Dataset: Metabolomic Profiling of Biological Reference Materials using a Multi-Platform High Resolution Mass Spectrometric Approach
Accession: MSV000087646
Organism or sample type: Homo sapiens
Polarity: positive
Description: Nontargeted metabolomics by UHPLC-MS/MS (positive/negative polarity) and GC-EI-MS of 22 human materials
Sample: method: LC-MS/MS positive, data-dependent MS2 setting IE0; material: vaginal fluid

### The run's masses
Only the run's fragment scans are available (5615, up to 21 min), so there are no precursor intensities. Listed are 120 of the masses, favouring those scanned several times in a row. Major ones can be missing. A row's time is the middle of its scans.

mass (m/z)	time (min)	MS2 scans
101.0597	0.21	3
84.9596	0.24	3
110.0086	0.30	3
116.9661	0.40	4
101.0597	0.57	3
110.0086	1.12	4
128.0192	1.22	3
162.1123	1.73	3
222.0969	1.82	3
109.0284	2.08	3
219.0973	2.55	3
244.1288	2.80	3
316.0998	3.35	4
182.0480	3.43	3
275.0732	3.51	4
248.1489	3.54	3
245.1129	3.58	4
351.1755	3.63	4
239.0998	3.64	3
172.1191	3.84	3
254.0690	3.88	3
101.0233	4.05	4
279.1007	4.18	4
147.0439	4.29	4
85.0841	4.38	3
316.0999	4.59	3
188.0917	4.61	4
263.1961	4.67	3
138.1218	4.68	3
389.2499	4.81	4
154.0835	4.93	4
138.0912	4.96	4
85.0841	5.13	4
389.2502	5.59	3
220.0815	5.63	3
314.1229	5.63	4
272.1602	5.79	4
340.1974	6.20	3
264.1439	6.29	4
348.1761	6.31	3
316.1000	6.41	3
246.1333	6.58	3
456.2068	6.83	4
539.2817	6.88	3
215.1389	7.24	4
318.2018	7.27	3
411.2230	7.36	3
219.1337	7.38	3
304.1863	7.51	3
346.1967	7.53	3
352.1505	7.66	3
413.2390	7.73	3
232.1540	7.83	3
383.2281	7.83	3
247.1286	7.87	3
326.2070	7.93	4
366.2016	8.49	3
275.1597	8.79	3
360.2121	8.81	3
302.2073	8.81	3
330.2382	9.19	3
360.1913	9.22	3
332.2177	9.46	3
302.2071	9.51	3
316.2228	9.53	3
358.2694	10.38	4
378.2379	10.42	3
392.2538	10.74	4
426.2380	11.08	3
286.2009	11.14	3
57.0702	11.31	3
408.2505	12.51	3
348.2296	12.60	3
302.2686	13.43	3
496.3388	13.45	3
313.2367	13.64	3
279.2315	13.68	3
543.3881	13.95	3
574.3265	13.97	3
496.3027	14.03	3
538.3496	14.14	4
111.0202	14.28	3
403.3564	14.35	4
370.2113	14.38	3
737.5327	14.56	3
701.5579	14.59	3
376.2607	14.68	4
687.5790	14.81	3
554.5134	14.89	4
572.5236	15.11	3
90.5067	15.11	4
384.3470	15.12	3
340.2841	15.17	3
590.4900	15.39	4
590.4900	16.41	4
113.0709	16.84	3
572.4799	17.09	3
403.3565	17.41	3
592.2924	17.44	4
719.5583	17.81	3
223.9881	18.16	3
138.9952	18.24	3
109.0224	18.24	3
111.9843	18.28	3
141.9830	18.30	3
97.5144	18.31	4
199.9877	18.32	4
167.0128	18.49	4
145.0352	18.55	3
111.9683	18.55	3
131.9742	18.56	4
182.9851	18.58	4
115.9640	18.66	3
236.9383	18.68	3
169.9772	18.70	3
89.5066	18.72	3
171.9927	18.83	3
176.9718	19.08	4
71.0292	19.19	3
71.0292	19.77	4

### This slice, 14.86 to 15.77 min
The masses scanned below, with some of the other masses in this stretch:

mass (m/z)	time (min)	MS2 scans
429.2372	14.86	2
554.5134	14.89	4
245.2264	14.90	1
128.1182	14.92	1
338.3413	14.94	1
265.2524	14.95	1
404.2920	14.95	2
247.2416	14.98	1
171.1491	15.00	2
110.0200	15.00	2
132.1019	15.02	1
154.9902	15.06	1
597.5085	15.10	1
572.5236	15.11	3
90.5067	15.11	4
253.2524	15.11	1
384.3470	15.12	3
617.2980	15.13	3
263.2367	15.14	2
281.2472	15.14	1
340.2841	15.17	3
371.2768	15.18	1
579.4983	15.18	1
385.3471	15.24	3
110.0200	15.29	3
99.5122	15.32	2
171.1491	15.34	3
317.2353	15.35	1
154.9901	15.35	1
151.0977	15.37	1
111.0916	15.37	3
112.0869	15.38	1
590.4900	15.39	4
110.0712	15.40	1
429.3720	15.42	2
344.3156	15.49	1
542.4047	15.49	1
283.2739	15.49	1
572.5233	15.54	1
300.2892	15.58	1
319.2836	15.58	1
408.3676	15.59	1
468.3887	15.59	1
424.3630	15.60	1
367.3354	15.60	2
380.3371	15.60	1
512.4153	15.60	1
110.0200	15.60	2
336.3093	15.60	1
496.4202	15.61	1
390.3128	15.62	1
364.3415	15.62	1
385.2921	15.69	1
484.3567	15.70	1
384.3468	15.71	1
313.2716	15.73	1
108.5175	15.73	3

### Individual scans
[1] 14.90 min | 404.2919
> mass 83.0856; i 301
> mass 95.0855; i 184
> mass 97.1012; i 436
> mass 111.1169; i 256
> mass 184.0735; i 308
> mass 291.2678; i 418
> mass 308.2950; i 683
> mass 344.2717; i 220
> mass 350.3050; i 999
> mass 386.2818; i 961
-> Losses from the precursor: H2O to 386.2818, C2H4O2 to 344.2717. By mass alone: 111.1169 C8H15+, 97.1012 C7H13+, 95.0855 C7H11+, 83.0856 C6H11+. Formula: undetermined. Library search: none.

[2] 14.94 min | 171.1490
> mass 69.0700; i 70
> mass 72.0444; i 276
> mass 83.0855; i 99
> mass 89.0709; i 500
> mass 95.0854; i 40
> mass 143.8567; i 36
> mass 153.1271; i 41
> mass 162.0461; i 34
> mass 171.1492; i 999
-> Ion C9H19N2O+, likely [M+H]+ of C9H18N2O; structure open.
Structure candidates for C9H18N2O [M+H]+, most likely first: 3-Cyclohexyl-1,1-dimethylurea, CN(C)C(=O)NC1CCCCC1: 27%; other: 73%
Peaks: 69.0700: C5H9+; 72.0444: C3H6NO+; 83.0855: C6H11+; 89.0709: C3H9N2O+; 95.0854: C7H11+; 171.1492: C9H19N2O+ (precursor)

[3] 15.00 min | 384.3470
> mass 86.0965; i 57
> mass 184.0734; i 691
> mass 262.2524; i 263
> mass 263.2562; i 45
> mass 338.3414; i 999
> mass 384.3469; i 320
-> Losses from the precursor: CH2O2 to 338.3414. By mass alone: 86.0965 C5H12N+. Formula: undetermined. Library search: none.

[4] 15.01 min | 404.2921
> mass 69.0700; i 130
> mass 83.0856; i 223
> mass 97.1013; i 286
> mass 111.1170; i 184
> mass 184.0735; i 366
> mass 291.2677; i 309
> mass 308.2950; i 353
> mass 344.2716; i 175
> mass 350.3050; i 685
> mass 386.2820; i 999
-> Losses from the precursor: H2O to 386.2820, C2H4O2 to 344.2716. By mass alone: 111.1170 C8H15+, 97.1013 C7H13+, 83.0856 C6H11+, 69.0700 C5H9+. Ranked ion formulas (unconfirmed): C22H43ClNO3+, score 0.20. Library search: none.

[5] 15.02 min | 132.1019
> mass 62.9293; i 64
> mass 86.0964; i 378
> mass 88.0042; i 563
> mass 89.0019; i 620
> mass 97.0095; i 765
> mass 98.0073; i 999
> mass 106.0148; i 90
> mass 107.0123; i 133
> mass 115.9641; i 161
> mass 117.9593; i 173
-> Ion C6H14NO2+, likely [M+H]+ of C6H13NO2; structure open. Some main peaks are unassigned, so the spectrum may be mixed.

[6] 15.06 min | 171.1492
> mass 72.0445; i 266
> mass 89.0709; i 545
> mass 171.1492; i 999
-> Tentatively 3-Cyclohexyl-1,1-dimethylurea, CN(C)C(=O)NC1CCCCC1 or a related isomer (C9H18N2O, [M+H]+).
Structure candidates for C9H18N2O [M+H]+, most likely first: 3-Cyclohexyl-1,1-dimethylurea, CN(C)C(=O)NC1CCCCC1: 33%; other: 67%
Peaks: 72.0445: C3H6NO+; 89.0709: C3H9N2O+; 171.1492: C9H19N2O+ (precursor)

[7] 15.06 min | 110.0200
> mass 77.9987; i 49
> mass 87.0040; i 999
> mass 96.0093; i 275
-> Reads as inorganic or metal-containing ion.

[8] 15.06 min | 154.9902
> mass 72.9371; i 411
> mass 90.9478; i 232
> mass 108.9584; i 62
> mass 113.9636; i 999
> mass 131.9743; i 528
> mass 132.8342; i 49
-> Reads as inorganic or metal-containing ion.

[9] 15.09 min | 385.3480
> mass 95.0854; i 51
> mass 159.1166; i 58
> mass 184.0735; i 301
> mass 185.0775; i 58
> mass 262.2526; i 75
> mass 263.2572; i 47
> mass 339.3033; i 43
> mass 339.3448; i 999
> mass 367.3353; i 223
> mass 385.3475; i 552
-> By mass alone: 159.1166 C12H15+, 95.0854 C7H11+. Formula: undetermined. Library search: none.

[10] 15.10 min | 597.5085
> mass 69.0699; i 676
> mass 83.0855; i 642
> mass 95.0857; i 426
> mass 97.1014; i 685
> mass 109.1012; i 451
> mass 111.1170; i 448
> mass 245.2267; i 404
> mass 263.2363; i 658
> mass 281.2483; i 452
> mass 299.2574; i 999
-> Tentative composition C36H69O6+.
Peaks: 69.0699: C5H9+; 83.0855: C6H11+; 95.0857: C7H11+; 97.1014: C7H13+; 109.1012: C8H13+; 111.1170: C8H15+; 245.2267: C18H29+; 263.2363: C18H31O+; 281.2483: C18H33O2+; 299.2574: C18H35O3+

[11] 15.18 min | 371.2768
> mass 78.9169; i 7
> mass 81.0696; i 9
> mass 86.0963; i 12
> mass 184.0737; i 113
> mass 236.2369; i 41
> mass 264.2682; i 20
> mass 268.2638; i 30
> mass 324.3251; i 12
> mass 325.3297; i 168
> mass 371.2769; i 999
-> By mass alone: 86.0963 C5H12N+, 81.0696 C6H9+. Formula: undetermined. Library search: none.

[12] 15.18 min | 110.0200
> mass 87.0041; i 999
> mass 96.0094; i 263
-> Reads as inorganic or metal-containing ion.

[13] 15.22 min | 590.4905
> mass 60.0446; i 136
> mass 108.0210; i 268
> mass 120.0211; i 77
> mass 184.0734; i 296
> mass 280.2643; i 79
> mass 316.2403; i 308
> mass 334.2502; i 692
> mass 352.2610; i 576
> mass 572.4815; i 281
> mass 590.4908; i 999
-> Losses from the precursor: H2O to 572.4815. Ranked ion formulas (unconfirmed): C33H69NO5P+, score 0.77; C34H69ClNO4+, score 0.14. If right, neutral C33H68NO5P, [M+H]+. If C33H69NO5P+: assigned ions: 572.4815 C33H67NO4P+, 352.2610 C17H39NO4P+, 334.2502 C17H37NO3P+, 280.2643 C18H34NO+, 184.0734 C5H15NO4P+, 60.0446 C2H6NO+. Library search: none.

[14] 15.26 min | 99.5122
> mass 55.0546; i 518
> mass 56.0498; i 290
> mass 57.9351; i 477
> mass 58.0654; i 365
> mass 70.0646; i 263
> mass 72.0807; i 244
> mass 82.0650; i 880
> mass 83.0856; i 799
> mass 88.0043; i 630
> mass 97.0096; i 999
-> Formula: undetermined. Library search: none.

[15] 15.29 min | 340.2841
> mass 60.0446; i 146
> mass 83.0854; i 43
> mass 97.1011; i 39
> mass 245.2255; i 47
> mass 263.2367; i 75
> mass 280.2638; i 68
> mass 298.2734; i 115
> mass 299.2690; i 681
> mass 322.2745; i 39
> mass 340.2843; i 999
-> The ion is C20H38NO3+.

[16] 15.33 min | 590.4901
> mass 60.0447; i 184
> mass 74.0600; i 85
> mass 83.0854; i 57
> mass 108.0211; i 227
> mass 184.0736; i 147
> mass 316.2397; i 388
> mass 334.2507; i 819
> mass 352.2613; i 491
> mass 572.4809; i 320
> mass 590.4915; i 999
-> Losses from the precursor: H2O to 572.4809. Ranked ion formulas (unconfirmed): C33H69NO5P+, score 0.56; C38H65NNaO2+, score 0.08. If right, neutral C33H68NO5P, [M+H]+. If C33H69NO5P+: fragments: 572.4809 C33H67NO4P+, 352.2613 C17H39NO4P+, 334.2507 C17H37NO3P+, 184.0736 C5H15NO4P+, 83.0854 C6H11+, 74.0600 C3H8NO+, 60.0447 C2H6NO+. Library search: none.

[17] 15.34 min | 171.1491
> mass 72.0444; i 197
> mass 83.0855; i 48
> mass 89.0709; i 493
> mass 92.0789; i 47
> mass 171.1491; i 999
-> Tentatively 3-Cyclohexyl-1,1-dimethylurea, CN(C)C(=O)NC1CCCCC1 or a related isomer (C9H18N2O, [M+H]+).
Structure candidates for C9H18N2O [M+H]+, most likely first: 3-Cyclohexyl-1,1-dimethylurea, CN(C)C(=O)NC1CCCCC1: 33%; other: 67%
Peaks: 72.0444: C3H6NO+; 83.0855: C6H11+; 89.0709: C3H9N2O+; 171.1491: C9H19N2O+ (precursor)

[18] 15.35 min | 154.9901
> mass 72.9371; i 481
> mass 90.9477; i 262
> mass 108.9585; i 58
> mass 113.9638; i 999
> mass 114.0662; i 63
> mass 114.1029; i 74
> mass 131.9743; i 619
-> Reads as inorganic or metal-containing ion.

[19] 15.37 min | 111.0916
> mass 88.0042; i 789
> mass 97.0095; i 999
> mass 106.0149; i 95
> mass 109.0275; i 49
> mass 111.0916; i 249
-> The ion is C6H11N2+. This scan alone may not settle the call. Some main peaks are unassigned, so the spectrum may be mixed.

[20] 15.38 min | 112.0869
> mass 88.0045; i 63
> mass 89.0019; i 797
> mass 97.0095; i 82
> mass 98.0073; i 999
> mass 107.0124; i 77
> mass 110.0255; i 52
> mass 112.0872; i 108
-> Ion C5H10N3+, likely [M+H]+ of C5H9N3; structure open. Some main peaks are unassigned, so the spectrum may be mixed.

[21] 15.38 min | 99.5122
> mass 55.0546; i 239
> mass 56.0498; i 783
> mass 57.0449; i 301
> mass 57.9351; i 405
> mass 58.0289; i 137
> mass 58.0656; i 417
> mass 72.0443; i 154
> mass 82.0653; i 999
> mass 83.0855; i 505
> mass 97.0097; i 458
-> Formula: undetermined. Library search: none.

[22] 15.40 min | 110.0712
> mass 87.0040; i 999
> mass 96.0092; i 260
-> Tentative composition C5H8N3+. This scan alone may not settle the call. Some main peaks are unassigned, so the spectrum may be mixed.

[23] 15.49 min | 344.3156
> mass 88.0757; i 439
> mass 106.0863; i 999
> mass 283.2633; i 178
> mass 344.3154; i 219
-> Likely N,N-bis(2-hydroxyethyl)hexadecanamide, CCCCCCCCCCCCCCCC(=O)N(CCO)CCO or a close isomer (C20H41NO3, [M+H]+). Likely class: Fatty Acyls.
Peaks: 88.0757: C4H10NO+; 106.0863: C4H12NO2+; 283.2633: C18H35O2+; 344.3154: C20H42NO3+ (precursor)

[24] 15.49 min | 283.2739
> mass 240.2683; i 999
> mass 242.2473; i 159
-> Ion C17H35N2O+, likely [M+H]+ of C17H34N2O; structure open.
Structure candidates for C17H34N2O [M+H]+, most likely first: [(Z)-hexadec-7-enyl]urea, CCCCCCCCC=CCCCCCCNC(N)=O: 10%; hexadecylideneurea, CCCCCCCCCCCCCCCC=NC(N)=O: 4%; CCCC(C)C1NC(=O)NC(C)C(C(C)C)C1C(C)C: 3%; other: 83%
Peaks: 240.2683: C16H34N+; 242.2473: C15H32NO+

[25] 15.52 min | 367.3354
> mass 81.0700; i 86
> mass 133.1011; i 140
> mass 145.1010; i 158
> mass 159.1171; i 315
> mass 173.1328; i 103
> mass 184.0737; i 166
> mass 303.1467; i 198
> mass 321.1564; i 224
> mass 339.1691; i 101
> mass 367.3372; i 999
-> By mass alone: 173.1328 C13H17+, 159.1171 C12H15+, 145.1010 C11H13+, 133.1011 C10H13+, 81.0700 C6H9+. Formula: undetermined. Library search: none.

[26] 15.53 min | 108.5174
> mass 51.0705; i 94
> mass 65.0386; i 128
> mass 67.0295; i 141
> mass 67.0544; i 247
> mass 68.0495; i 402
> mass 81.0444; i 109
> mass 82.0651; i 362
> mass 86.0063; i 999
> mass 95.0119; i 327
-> Formula: undetermined. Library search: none.

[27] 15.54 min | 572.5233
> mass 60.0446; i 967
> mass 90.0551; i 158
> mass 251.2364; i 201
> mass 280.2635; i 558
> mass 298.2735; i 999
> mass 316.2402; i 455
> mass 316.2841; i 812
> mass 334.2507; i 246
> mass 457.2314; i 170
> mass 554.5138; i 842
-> Ion C34H70NO5+, likely [M+H]+ of C34H69NO5; structure open.
Peaks: 60.0446: C2H6NO+; 90.0551: C3H8NO2+; 251.2364: C17H31O+; 280.2635: C18H34NO+; 298.2735: C18H36NO2+; 316.2841: C18H38NO3+; 554.5138: C34H68NO4+

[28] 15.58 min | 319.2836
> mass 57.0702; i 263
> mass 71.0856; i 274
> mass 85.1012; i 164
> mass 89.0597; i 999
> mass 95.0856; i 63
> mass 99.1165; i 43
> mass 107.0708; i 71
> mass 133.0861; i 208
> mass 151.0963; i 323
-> Triethylene Glycol Monododecyl Ether, C18H38O4, [M+H]+, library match (level 2). SMILES CCCCCCCCCCCCOCCOCCOCCO Chain, branch and double-bond positions are not determined.
Peaks: 57.0702: C4H9+; 71.0856: C5H11+; 85.1012: C6H13+; 99.1165: C7H15+; 107.0708: C4H11O3+; 151.0963: C6H15O4+

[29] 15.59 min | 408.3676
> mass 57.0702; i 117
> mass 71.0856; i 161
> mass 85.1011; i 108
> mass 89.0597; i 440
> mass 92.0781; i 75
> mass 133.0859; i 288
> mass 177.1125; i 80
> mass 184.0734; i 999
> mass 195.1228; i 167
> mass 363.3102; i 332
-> Losses from the precursor: C2H7N to 363.3102. By mass alone: 133.0859 C6H13O3+, 89.0597 C4H9O2+, 85.1011 C6H13+, 71.0856 C5H11+, 57.0702 C4H9+. Possible markers: 133.0859 (polyethylene glycol unit), 89.0597 (polyethylene glycol unit). Formula: undetermined. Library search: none.

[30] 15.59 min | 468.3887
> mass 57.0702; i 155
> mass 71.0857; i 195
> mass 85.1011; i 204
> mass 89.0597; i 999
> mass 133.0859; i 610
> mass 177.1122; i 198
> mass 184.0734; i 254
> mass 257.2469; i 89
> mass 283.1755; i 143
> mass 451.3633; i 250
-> Tentatively Hexaethylene glycol monododecyl ether, CCCCCCCCCCCCOCCOCCOCCOCCOCCOCCO or a related isomer (C24H50O7, [M+NH4]+). Likely class: Organooxygen compounds.
Peaks: 57.0702: C4H9+; 71.0857: C5H11+; 85.1011: C6H13+; 257.2469: C16H33O2+; 283.1755: C12H27O7+; 451.3633: C24H51O7+

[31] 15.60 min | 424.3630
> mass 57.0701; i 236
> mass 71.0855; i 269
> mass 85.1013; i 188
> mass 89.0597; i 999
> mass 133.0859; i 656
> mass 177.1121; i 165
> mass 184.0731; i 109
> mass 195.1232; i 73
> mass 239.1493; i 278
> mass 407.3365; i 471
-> Likely Laureth-5, CCCCCCCCCCCCOCCOCCOCCOCCOCCO or a close isomer (C22H46O6, [M+NH4]+). Likely class: Organooxygen compounds.
Peaks: 57.0701: C4H9+; 71.0855: C5H11+; 85.1013: C6H13+; 195.1232: C8H19O5+; 239.1493: C10H23O6+; 407.3365: C22H47O6+

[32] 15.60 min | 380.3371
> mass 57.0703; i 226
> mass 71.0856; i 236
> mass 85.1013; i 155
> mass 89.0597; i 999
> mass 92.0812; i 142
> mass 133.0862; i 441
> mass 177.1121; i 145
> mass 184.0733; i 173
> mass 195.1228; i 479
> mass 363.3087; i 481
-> Likely 3,6,9,12-Tetraoxatetracosan-1-ol, CCCCCCCCCCCCOCCOCCOCCOCCO or a close isomer (C20H42O5, [M+NH4]+). Likely class: Organooxygen compounds.
Peaks: 57.0703: C4H9+; 71.0856: C5H11+; 85.1013: C6H13+; 195.1228: C8H19O5+

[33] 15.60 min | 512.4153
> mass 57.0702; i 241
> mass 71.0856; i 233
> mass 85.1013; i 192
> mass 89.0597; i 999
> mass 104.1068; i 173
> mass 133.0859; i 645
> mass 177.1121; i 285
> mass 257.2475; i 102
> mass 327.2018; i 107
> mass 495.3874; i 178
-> The ion is C26H58NO8+. Likely class: Organooxygen compounds.
Peaks: 57.0702: C4H9+; 71.0856: C5H11+; 85.1013: C6H13+; 89.0597: C4H9O2+; 133.0859: C6H13O3+; 177.1121: C8H17O4+; 257.2475: C16H33O2+; 327.2018: C14H31O8+; 495.3874: C26H55O8+

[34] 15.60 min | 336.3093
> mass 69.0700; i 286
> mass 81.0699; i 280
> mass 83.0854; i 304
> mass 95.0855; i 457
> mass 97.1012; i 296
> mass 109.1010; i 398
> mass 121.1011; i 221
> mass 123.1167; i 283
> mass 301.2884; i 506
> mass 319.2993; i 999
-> Elutes with scan 28, and together they fit one molecule, C18H38O4, as [M+H]+ there and [M+NH4]+ here. Without that clue: By mass alone: 123.1167 C9H15+, 121.1011 C9H13+, 109.1010 C8H13+, 97.1012 C7H13+, 95.0855 C7H11+, 83.0854 C6H11+, 81.0699 C6H9+, 69.0700 C5H9+. Formula: undetermined. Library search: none.

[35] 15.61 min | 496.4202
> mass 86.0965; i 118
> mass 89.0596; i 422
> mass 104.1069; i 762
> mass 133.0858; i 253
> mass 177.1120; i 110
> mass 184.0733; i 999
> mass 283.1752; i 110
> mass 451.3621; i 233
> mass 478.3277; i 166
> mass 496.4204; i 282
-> Losses from the precursor: C2H7N to 451.3621. By mass alone: 133.0858 C6H13O3+, 104.1069 C5H14NO+, 89.0596 C4H9O2+, 86.0965 C5H12N+. Possible markers: 133.0858 (polyethylene glycol unit), 104.1069 (choline), 89.0596 (polyethylene glycol unit). Formula: undetermined. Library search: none.

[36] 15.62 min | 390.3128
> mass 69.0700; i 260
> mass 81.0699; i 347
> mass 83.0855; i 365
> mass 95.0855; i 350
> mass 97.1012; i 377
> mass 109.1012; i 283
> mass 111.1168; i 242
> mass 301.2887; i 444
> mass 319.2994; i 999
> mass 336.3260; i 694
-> By mass alone: 111.1168 C8H15+, 109.1012 C8H13+, 97.1012 C7H13+, 95.0855 C7H11+, 83.0855 C6H11+, 81.0699 C6H9+, 69.0700 C5H9+. Formula: undetermined. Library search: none.

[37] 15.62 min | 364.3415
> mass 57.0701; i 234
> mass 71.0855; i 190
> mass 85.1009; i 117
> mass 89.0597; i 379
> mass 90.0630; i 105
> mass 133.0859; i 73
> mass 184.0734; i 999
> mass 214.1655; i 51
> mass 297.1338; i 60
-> By mass alone: 133.0859 C6H13O3+, 89.0597 C4H9O2+, 85.1009 C6H13+, 71.0855 C5H11+, 57.0701 C4H9+. Possible markers: 89.0597 (polyethylene glycol unit). Formula: undetermined. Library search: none.

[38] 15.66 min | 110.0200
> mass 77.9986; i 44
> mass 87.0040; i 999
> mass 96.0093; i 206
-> Reads as inorganic or metal-containing ion.

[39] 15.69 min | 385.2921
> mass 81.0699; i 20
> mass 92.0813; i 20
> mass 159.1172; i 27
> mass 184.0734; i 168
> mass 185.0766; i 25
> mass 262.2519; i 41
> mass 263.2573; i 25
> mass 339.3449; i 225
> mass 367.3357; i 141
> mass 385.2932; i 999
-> By mass alone: 159.1172 C12H15+, 81.0699 C6H9+. Formula: undetermined. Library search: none.

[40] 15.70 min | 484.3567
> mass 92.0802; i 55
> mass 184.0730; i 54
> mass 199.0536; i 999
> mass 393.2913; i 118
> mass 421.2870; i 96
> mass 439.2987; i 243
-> Losses from the precursor: C2H7N to 439.2987. Ranked ion formulas (unconfirmed): C26H50N3O3S+, score 0.09. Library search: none.

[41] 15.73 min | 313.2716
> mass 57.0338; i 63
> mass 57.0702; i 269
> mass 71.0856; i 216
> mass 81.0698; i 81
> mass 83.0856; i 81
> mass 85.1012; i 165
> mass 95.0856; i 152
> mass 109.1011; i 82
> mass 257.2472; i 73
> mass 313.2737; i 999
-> By mass alone: 109.1011 C8H13+, 95.0856 C7H11+, 85.1012 C6H13+, 83.0856 C6H11+, 81.0698 C6H9+, 71.0856 C5H11+, 57.0702 C4H9+, 57.0338 C3H5O+. Formula: undetermined. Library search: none.

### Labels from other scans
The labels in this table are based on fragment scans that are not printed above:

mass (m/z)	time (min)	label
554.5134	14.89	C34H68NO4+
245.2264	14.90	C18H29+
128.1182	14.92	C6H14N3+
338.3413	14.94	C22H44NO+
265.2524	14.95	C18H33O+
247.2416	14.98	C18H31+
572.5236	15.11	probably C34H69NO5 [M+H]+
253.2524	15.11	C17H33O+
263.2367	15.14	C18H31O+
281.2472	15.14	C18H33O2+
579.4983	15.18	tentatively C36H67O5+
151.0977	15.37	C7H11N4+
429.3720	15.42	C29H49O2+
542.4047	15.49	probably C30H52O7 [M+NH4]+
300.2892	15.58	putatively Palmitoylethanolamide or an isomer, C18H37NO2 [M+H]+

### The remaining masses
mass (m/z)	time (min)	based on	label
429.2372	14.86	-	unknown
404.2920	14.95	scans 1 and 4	unknown
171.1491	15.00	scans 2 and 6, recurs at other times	tentatively 3-Cyclohexyl-1,1-dimethylurea or an isomer, C9H18N2O [M+H]+ (perhaps background, or a peak's tail)
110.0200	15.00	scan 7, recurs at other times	probably an inorganic or metal-containing ion (perhaps background, or a peak's tail)
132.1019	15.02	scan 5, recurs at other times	probably C6H13NO2 [M+H]+ (the spectrum may be mixed) (perhaps background, or a peak's tail)
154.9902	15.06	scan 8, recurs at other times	probably an inorganic or metal-containing ion (perhaps background, or a peak's tail)
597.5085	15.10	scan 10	tentatively C36H69O6+
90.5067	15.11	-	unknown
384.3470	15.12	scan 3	unknown
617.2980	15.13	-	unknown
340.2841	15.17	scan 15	probably C20H38NO3+
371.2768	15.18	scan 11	unknown
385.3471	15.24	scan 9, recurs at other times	unknown (perhaps background, or a peak's tail)
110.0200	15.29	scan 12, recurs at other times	probably an inorganic or metal-containing ion (perhaps background, or a peak's tail)
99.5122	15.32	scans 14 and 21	unknown
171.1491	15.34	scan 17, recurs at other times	tentatively 3-Cyclohexyl-1,1-dimethylurea or an isomer, C9H18N2O [M+H]+ (perhaps background, or a peak's tail)
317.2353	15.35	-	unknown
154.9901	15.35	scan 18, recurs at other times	probably an inorganic or metal-containing ion (perhaps background, or a peak's tail)
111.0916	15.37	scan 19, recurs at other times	probably C6H11N2+ (the spectrum may be mixed) (perhaps background, or a peak's tail)
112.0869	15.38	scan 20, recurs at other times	probably C5H9N3 [M+H]+ (the spectrum may be mixed) (perhaps background, or a peak's tail)
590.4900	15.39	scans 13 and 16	unknown
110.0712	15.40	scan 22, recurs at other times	tentatively C5H8N3+ (the spectrum may be mixed) (perhaps background, or a peak's tail)
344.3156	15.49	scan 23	likely N,N-bis(2-hydroxyethyl)hexadecanamide or an isomer, C20H41NO3 [M+H]+, usually a lab contaminant
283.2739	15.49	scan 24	probably C17H34N2O [M+H]+
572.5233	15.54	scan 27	probably C34H69NO5 [M+H]+
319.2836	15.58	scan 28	putatively Triethylene Glycol Monododecyl Ether or an isomer, C18H38O4 [M+H]+, usually a lab contaminant
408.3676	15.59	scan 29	unknown
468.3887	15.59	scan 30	tentatively Hexaethylene glycol monododecyl ether or an isomer, C24H50O7 [M+NH4]+, usually a lab contaminant
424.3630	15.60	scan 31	likely Laureth-5 or an isomer, C22H46O6 [M+NH4]+, usually a lab contaminant
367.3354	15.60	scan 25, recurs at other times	unknown (perhaps background, or a peak's tail)
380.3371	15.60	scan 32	likely 3,6,9,12-Tetraoxatetracosan-1-ol or an isomer, C20H42O5 [M+NH4]+, usually a lab contaminant
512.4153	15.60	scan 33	C26H58NO8+
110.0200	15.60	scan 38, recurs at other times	probably an inorganic or metal-containing ion (perhaps background, or a peak's tail)
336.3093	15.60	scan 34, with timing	probably [M+NH4]+ of the molecule that gives 319.2836 (putatively Triethylene Glycol Monododecyl Ether or an isomer), usually a lab contaminant
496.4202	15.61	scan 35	unknown
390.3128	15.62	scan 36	unknown
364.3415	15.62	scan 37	unknown
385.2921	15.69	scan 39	unknown
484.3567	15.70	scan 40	unknown
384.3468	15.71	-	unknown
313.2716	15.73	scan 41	unknown
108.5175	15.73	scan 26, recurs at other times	unknown (perhaps background, or a peak's tail)

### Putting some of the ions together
- At 15.58 min, 2 masses probably come from one molecule, putatively Triethylene Glycol Monododecyl Ether or an isomer (C18H38O4), usually a lab contaminant: 319.2836 [M+H]+ and 336.3093 [M+NH4]+.